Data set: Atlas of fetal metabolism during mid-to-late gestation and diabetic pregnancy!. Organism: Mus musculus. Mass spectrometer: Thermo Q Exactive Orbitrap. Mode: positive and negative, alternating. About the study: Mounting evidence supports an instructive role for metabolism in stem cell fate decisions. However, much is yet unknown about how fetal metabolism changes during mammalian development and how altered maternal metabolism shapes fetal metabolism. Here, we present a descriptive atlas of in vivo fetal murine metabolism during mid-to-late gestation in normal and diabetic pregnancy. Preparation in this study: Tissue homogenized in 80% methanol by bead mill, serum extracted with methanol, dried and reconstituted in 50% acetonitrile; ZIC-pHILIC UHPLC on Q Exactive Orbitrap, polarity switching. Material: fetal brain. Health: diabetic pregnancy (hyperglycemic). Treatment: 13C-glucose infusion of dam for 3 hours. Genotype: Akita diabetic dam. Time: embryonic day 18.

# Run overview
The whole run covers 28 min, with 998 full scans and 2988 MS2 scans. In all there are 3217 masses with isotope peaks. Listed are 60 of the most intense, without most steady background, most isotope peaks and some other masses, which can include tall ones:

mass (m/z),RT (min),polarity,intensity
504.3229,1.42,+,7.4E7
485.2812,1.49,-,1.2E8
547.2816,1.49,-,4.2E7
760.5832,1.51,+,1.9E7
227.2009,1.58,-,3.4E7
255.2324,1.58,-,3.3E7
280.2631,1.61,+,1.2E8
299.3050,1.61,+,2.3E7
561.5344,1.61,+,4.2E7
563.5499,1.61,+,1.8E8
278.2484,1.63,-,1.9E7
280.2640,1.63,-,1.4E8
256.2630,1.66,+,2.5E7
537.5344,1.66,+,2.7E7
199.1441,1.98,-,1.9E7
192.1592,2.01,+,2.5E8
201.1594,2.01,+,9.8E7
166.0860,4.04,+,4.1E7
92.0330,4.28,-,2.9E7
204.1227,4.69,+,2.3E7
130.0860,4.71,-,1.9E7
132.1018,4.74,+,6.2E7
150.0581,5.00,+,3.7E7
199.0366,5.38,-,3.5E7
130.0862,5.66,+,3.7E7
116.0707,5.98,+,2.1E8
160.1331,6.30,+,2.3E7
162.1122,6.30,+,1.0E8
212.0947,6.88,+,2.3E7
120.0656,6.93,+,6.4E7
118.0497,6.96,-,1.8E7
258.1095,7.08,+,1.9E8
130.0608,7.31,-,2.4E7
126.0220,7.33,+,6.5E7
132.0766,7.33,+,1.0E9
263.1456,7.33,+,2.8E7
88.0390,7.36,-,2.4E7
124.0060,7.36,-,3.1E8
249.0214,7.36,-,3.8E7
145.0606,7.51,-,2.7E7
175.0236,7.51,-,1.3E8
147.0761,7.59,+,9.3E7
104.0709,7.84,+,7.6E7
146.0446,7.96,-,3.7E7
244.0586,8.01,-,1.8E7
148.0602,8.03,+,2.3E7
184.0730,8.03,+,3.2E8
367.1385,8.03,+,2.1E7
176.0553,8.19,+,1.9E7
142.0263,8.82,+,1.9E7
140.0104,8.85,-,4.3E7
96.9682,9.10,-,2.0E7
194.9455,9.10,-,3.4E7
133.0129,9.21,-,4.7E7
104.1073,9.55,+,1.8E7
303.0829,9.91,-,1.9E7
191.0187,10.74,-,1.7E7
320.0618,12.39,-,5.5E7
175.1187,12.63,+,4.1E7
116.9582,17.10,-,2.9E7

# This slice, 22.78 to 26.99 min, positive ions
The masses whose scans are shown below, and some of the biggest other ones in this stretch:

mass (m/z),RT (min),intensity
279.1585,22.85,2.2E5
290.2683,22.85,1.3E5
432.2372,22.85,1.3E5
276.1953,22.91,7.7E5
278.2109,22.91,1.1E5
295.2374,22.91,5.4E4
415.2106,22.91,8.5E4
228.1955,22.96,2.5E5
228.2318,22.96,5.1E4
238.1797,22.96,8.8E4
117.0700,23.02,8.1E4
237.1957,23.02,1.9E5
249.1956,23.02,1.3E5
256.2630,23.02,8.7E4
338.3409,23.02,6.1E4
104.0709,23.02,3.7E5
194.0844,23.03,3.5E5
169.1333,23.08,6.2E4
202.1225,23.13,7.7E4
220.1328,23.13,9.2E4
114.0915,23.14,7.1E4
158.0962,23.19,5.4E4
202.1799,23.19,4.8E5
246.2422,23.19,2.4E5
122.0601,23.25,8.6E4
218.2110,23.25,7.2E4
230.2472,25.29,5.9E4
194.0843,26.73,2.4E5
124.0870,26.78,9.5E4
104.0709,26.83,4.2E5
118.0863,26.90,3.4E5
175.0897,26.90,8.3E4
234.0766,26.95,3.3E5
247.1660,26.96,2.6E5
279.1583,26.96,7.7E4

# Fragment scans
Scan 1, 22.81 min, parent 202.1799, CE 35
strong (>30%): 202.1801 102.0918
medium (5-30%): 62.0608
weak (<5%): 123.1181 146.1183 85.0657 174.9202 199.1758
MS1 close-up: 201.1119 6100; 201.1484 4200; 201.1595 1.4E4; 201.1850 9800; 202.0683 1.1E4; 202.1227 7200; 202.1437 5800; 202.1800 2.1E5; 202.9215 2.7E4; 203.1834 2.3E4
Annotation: Likely 4-Hydroxy-1-(2-hydroxyethyl)-2,2,6,6-tetramethylpiperidine, CC1(C)CC(O)CC(C)(C)N1CCO (C11H23NO2, [M+H]+). Estimated probability 0.78. Class: Piperidines.
Structure candidates for C11H23NO2 [M+H]+, most likely first:
  4-Hydroxy-1-(2-hydroxyethyl)-2,2,6,6-tetramethylpiperidine, CC1(C)CC(O)CC(C)(C)N1CCO, p=78%
  1-(2-hydroxyethyl)-2,2,5,6-tetramethylpiperidin-4-ol, CC1C(O)CC(C)(C)N(CCO)C1C, p=4%
  1-(2-hydroxyethyl)-2,2,5,5-tetramethylpiperidin-4-ol, CC1(C)CN(CCO)C(C)(C)CC1O, p=4%
  other, p=14%
Annotated peaks:
  m/z 202.1801 C11H24NO2+ (precursor)
  m/z 146.1183 C7H16NO2+ (C4H8 lost)
  m/z 102.0918 C5H12NO+
  m/z 85.0657 C5H9O+
  m/z 62.0608 C2H8NO+

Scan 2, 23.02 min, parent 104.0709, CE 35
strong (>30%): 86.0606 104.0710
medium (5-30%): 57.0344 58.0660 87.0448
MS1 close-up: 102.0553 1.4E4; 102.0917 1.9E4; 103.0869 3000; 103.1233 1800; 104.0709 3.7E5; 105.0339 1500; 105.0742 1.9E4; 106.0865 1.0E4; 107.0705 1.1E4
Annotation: [M+H]+ of C4H9NO2; best candidate, uncertain: 3-aminoisobutanoic acid, CC(CN)C(=O)O. Estimated probability 0.62.
Structure candidates for C4H9NO2 [M+H]+, most likely first:
  3-aminoisobutanoic acid, CC(CN)C(=O)O, p=62%
  other, p=38%
Annotated peaks:
  m/z 104.0710 C4H10NO2+ (precursor)
  m/z 87.0448 C4H7O2+ (NH3 lost)
  m/z 86.0606 C4H8NO+ (H2O lost)
  m/z 58.0660 C3H8N+ (CH2O2 lost)
  m/z 57.0344 C3H5O+ (CH5NO lost)

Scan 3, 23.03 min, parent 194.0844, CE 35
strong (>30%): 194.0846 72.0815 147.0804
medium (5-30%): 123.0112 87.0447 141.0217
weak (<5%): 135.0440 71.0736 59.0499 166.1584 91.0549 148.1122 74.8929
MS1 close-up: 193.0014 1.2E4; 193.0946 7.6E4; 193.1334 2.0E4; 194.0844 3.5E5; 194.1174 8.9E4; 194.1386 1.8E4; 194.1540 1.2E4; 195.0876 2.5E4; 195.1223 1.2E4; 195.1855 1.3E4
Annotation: Likely formula C7H17NO4S ([M+H-H2O]+, ion C7H16NO3S+). A better scan would help confirm this. Estimated probability 0.71.
Structure candidates for C7H17NO4S [M+H-H2O]+, most likely first:
  3-[2-hydroxypropyl(methyl)amino]propane-1-sulfonic acid, CC(O)CN(C)CCCS(=O)(=O)O, p=32%
  other, p=68%
Annotated peaks:
  m/z 194.0846 C7H16NO3S+ (precursor)
  m/z 123.0112 C3H7O3S+ (C4H9N lost)
  m/z 87.0447 C4H7O2+
  m/z 72.0815 C4H10N+
  m/z 59.0499 C3H7O+

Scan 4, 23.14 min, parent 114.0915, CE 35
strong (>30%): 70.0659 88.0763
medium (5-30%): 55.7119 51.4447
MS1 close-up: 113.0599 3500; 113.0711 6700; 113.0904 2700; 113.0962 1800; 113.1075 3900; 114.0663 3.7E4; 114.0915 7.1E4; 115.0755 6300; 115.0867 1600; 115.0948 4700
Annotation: Likely formula C6H11NO ([M+H]+, ion C6H12NO+). Estimated probability 0.86.
Structure candidates for C6H13NO2 [M+H-H2O]+, most likely first:
  4-(2-Hydroxyethyl)morpholine, OCCN1CCOCC1, p=16%
  other, p=84%
Annotated peaks:
  m/z 88.0763 C4H10NO+ (C2H2 lost)
  m/z 70.0659 C4H8N+ (C2H4O lost)

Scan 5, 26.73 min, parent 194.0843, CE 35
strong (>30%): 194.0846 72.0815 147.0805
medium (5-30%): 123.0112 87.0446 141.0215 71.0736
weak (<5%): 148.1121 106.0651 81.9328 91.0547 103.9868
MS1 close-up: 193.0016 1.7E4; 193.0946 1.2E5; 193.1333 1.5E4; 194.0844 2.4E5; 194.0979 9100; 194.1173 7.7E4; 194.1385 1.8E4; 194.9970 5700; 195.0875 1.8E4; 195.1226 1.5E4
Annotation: Likely formula C7H17NO4S ([M+H-H2O]+, ion C7H16NO3S+). A better scan would help confirm this. Estimated probability 0.71.
Structure candidates for C7H17NO4S [M+H-H2O]+, most likely first:
  3-[2-hydroxypropyl(methyl)amino]propane-1-sulfonic acid, CC(O)CN(C)CCCS(=O)(=O)O, p=32%
  other, p=68%
Annotated peaks:
  m/z 194.0846 C7H16NO3S+ (precursor)
  m/z 123.0112 C3H7O3S+ (C4H9N lost)
  m/z 87.0446 C4H7O2+
  m/z 72.0815 C4H10N+

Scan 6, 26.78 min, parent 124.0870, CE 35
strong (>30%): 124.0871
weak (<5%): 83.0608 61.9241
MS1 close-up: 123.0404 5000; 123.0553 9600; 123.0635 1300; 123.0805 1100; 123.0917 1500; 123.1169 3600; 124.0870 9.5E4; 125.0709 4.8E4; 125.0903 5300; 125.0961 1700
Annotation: Ion formula C6H10N3+; adduct and structure open. A better scan would help confirm this. Estimated probability 0.98.
Annotated peaks:
  m/z 124.0871 C6H10N3+ (precursor)
  m/z 83.0608 C4H7N2+ (C2H3N lost)

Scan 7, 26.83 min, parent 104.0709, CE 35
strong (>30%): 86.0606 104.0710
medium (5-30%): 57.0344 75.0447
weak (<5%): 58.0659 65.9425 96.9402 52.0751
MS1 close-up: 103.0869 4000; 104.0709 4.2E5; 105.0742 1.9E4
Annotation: [M+H]+ of C4H9NO2; best candidate, uncertain: 3-aminoisobutanoic acid, CC(CN)C(=O)O. Estimated probability 0.62.
Structure candidates for C4H9NO2 [M+H]+, most likely first:
  3-aminoisobutanoic acid, CC(CN)C(=O)O, p=62%
  other, p=38%
Annotated peaks:
  m/z 104.0710 C4H10NO2+ (precursor)
  m/z 86.0606 C4H8NO+ (H2O lost)
  m/z 75.0447 C3H7O2+ (CH3N lost)
  m/z 58.0659 C3H8N+ (CH2O2 lost)
  m/z 57.0344 C3H5O+ (CH5NO lost)

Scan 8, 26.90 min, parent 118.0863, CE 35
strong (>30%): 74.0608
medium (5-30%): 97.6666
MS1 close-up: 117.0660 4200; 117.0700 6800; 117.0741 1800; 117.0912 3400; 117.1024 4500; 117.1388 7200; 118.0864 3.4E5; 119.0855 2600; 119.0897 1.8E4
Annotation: Ion formula C5H12NO2+; adduct and structure open. A better scan would help confirm this. Estimated probability 0.97.
Annotated peaks:
  m/z 74.0608 C3H8NO+ (C2H4O lost)

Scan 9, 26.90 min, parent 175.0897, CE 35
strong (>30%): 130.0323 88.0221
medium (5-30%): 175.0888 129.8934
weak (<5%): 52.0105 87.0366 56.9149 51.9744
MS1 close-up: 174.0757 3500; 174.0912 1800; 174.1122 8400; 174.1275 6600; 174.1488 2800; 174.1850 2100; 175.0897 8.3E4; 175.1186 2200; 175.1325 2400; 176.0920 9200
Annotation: Ion formula probably C7H15N2OS+. Estimated probability 0.57.
Annotated peaks:
  m/z 175.0888 C7H15N2OS+ (precursor)
  m/z 130.0323 C5H8NOS+ (C2H7N lost)
  m/z 88.0221 C3H6NS+ (C4H9NO lost)

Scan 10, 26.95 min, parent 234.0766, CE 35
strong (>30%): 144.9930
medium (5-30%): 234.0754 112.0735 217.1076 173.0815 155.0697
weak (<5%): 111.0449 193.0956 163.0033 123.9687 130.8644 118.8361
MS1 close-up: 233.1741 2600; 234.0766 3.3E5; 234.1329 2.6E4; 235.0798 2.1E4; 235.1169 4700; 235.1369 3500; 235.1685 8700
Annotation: [M+Na]+ of C7H17NO4S; best candidate, uncertain: C[N+](C)(CCO)CCCS(=O)(=O)[O-]. Estimated probability 0.59. Class: Organic sulfonic acids and derivatives.
Structure candidates for C7H17NO4S [M+Na]+, most likely first:
  C[N+](C)(CCO)CCCS(=O)(=O)[O-], p=59%
  other, p=41%
Annotated peaks:
  m/z 234.0754 C7H17NNaO4S+ (precursor)
  m/z 144.9930 C3H6NaO3S+ (C4H11NO lost)
  m/z 112.0735 C4H11NNaO+

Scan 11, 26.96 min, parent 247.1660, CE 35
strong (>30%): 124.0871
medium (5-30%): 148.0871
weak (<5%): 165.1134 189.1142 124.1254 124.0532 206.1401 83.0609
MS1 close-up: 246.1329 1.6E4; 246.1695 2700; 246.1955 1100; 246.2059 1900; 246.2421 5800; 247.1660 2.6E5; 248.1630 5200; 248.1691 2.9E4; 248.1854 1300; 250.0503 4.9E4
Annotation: Ion formula probably C12H19N6+. Estimated probability 0.74.
Annotated peaks:
  m/z 165.1134 C8H13N4+ (C4H6N2 lost)
  m/z 148.0871 C8H10N3+ (C4H9N3 lost)
  m/z 124.0871 C6H10N3+

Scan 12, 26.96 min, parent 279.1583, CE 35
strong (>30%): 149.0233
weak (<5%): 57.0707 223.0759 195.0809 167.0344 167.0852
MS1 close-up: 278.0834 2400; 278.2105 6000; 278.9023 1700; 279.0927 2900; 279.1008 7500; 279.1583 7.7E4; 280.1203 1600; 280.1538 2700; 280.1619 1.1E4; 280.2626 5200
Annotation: [M+H]+ of C16H22O4; a weak lead is Dibutyl phthalate, CCCCOC(=O)c1ccccc1C(=O)OCCCC or something close to it. Estimated probability 0.55. Class: Benzene and substituted derivatives.
Annotated peaks:
  m/z 149.0233 C8H5O3+

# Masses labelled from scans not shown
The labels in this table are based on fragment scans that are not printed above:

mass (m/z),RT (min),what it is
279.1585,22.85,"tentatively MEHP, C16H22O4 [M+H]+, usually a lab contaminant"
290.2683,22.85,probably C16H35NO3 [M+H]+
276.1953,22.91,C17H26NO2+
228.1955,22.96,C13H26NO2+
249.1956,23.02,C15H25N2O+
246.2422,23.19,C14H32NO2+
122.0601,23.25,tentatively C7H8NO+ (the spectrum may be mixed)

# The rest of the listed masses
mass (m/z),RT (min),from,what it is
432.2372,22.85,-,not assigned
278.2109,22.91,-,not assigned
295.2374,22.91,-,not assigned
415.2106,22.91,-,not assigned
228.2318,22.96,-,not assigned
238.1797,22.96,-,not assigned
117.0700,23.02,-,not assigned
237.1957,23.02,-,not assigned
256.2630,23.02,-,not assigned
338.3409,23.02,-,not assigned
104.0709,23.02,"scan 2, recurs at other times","tentatively 3-aminoisobutanoic acid, C4H9NO2 [M+H]+ (perhaps background, or a peak's tail)"
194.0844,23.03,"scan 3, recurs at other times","probably C7H17NO4S [M+H-H2O]+ (perhaps background, or a peak's tail)"
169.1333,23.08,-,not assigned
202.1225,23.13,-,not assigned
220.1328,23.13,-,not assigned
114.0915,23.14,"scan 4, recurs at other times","probably C6H11NO [M+H]+ (perhaps background, or a peak's tail)"
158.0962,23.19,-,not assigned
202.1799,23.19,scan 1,"likely 4-Hydroxy-1-(2-hydroxyethyl)-2,2,6,6-tetramethylpiperidine, C11H23NO2 [M+H]+, usually a lab contaminant"
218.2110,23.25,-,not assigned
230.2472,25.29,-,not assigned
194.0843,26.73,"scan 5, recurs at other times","probably C7H17NO4S [M+H-H2O]+ (perhaps background, or a peak's tail)"
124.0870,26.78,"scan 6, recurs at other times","probably C6H10N3+ (perhaps background, or a peak's tail)"
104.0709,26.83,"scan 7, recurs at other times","tentatively 3-aminoisobutanoic acid, C4H9NO2 [M+H]+ (perhaps background, or a peak's tail)"
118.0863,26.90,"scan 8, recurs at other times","probably C5H12NO2+ (perhaps background, or a peak's tail)"
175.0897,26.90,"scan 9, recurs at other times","tentatively C7H15N2OS+ (perhaps background, or a peak's tail)"
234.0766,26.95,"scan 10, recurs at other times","tentatively C[N+](C)(CCO)CCCS(=O)(=O)[O-], C7H17NO4S [M+Na]+, usually a lab contaminant (perhaps background, or a peak's tail)"
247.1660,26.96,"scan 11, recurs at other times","tentatively C12H19N6+ (perhaps background, or a peak's tail)"
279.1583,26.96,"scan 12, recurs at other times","tentatively Dibutyl phthalate or an isomer, C16H22O4 [M+H]+, usually a lab contaminant (perhaps background, or a peak's tail)"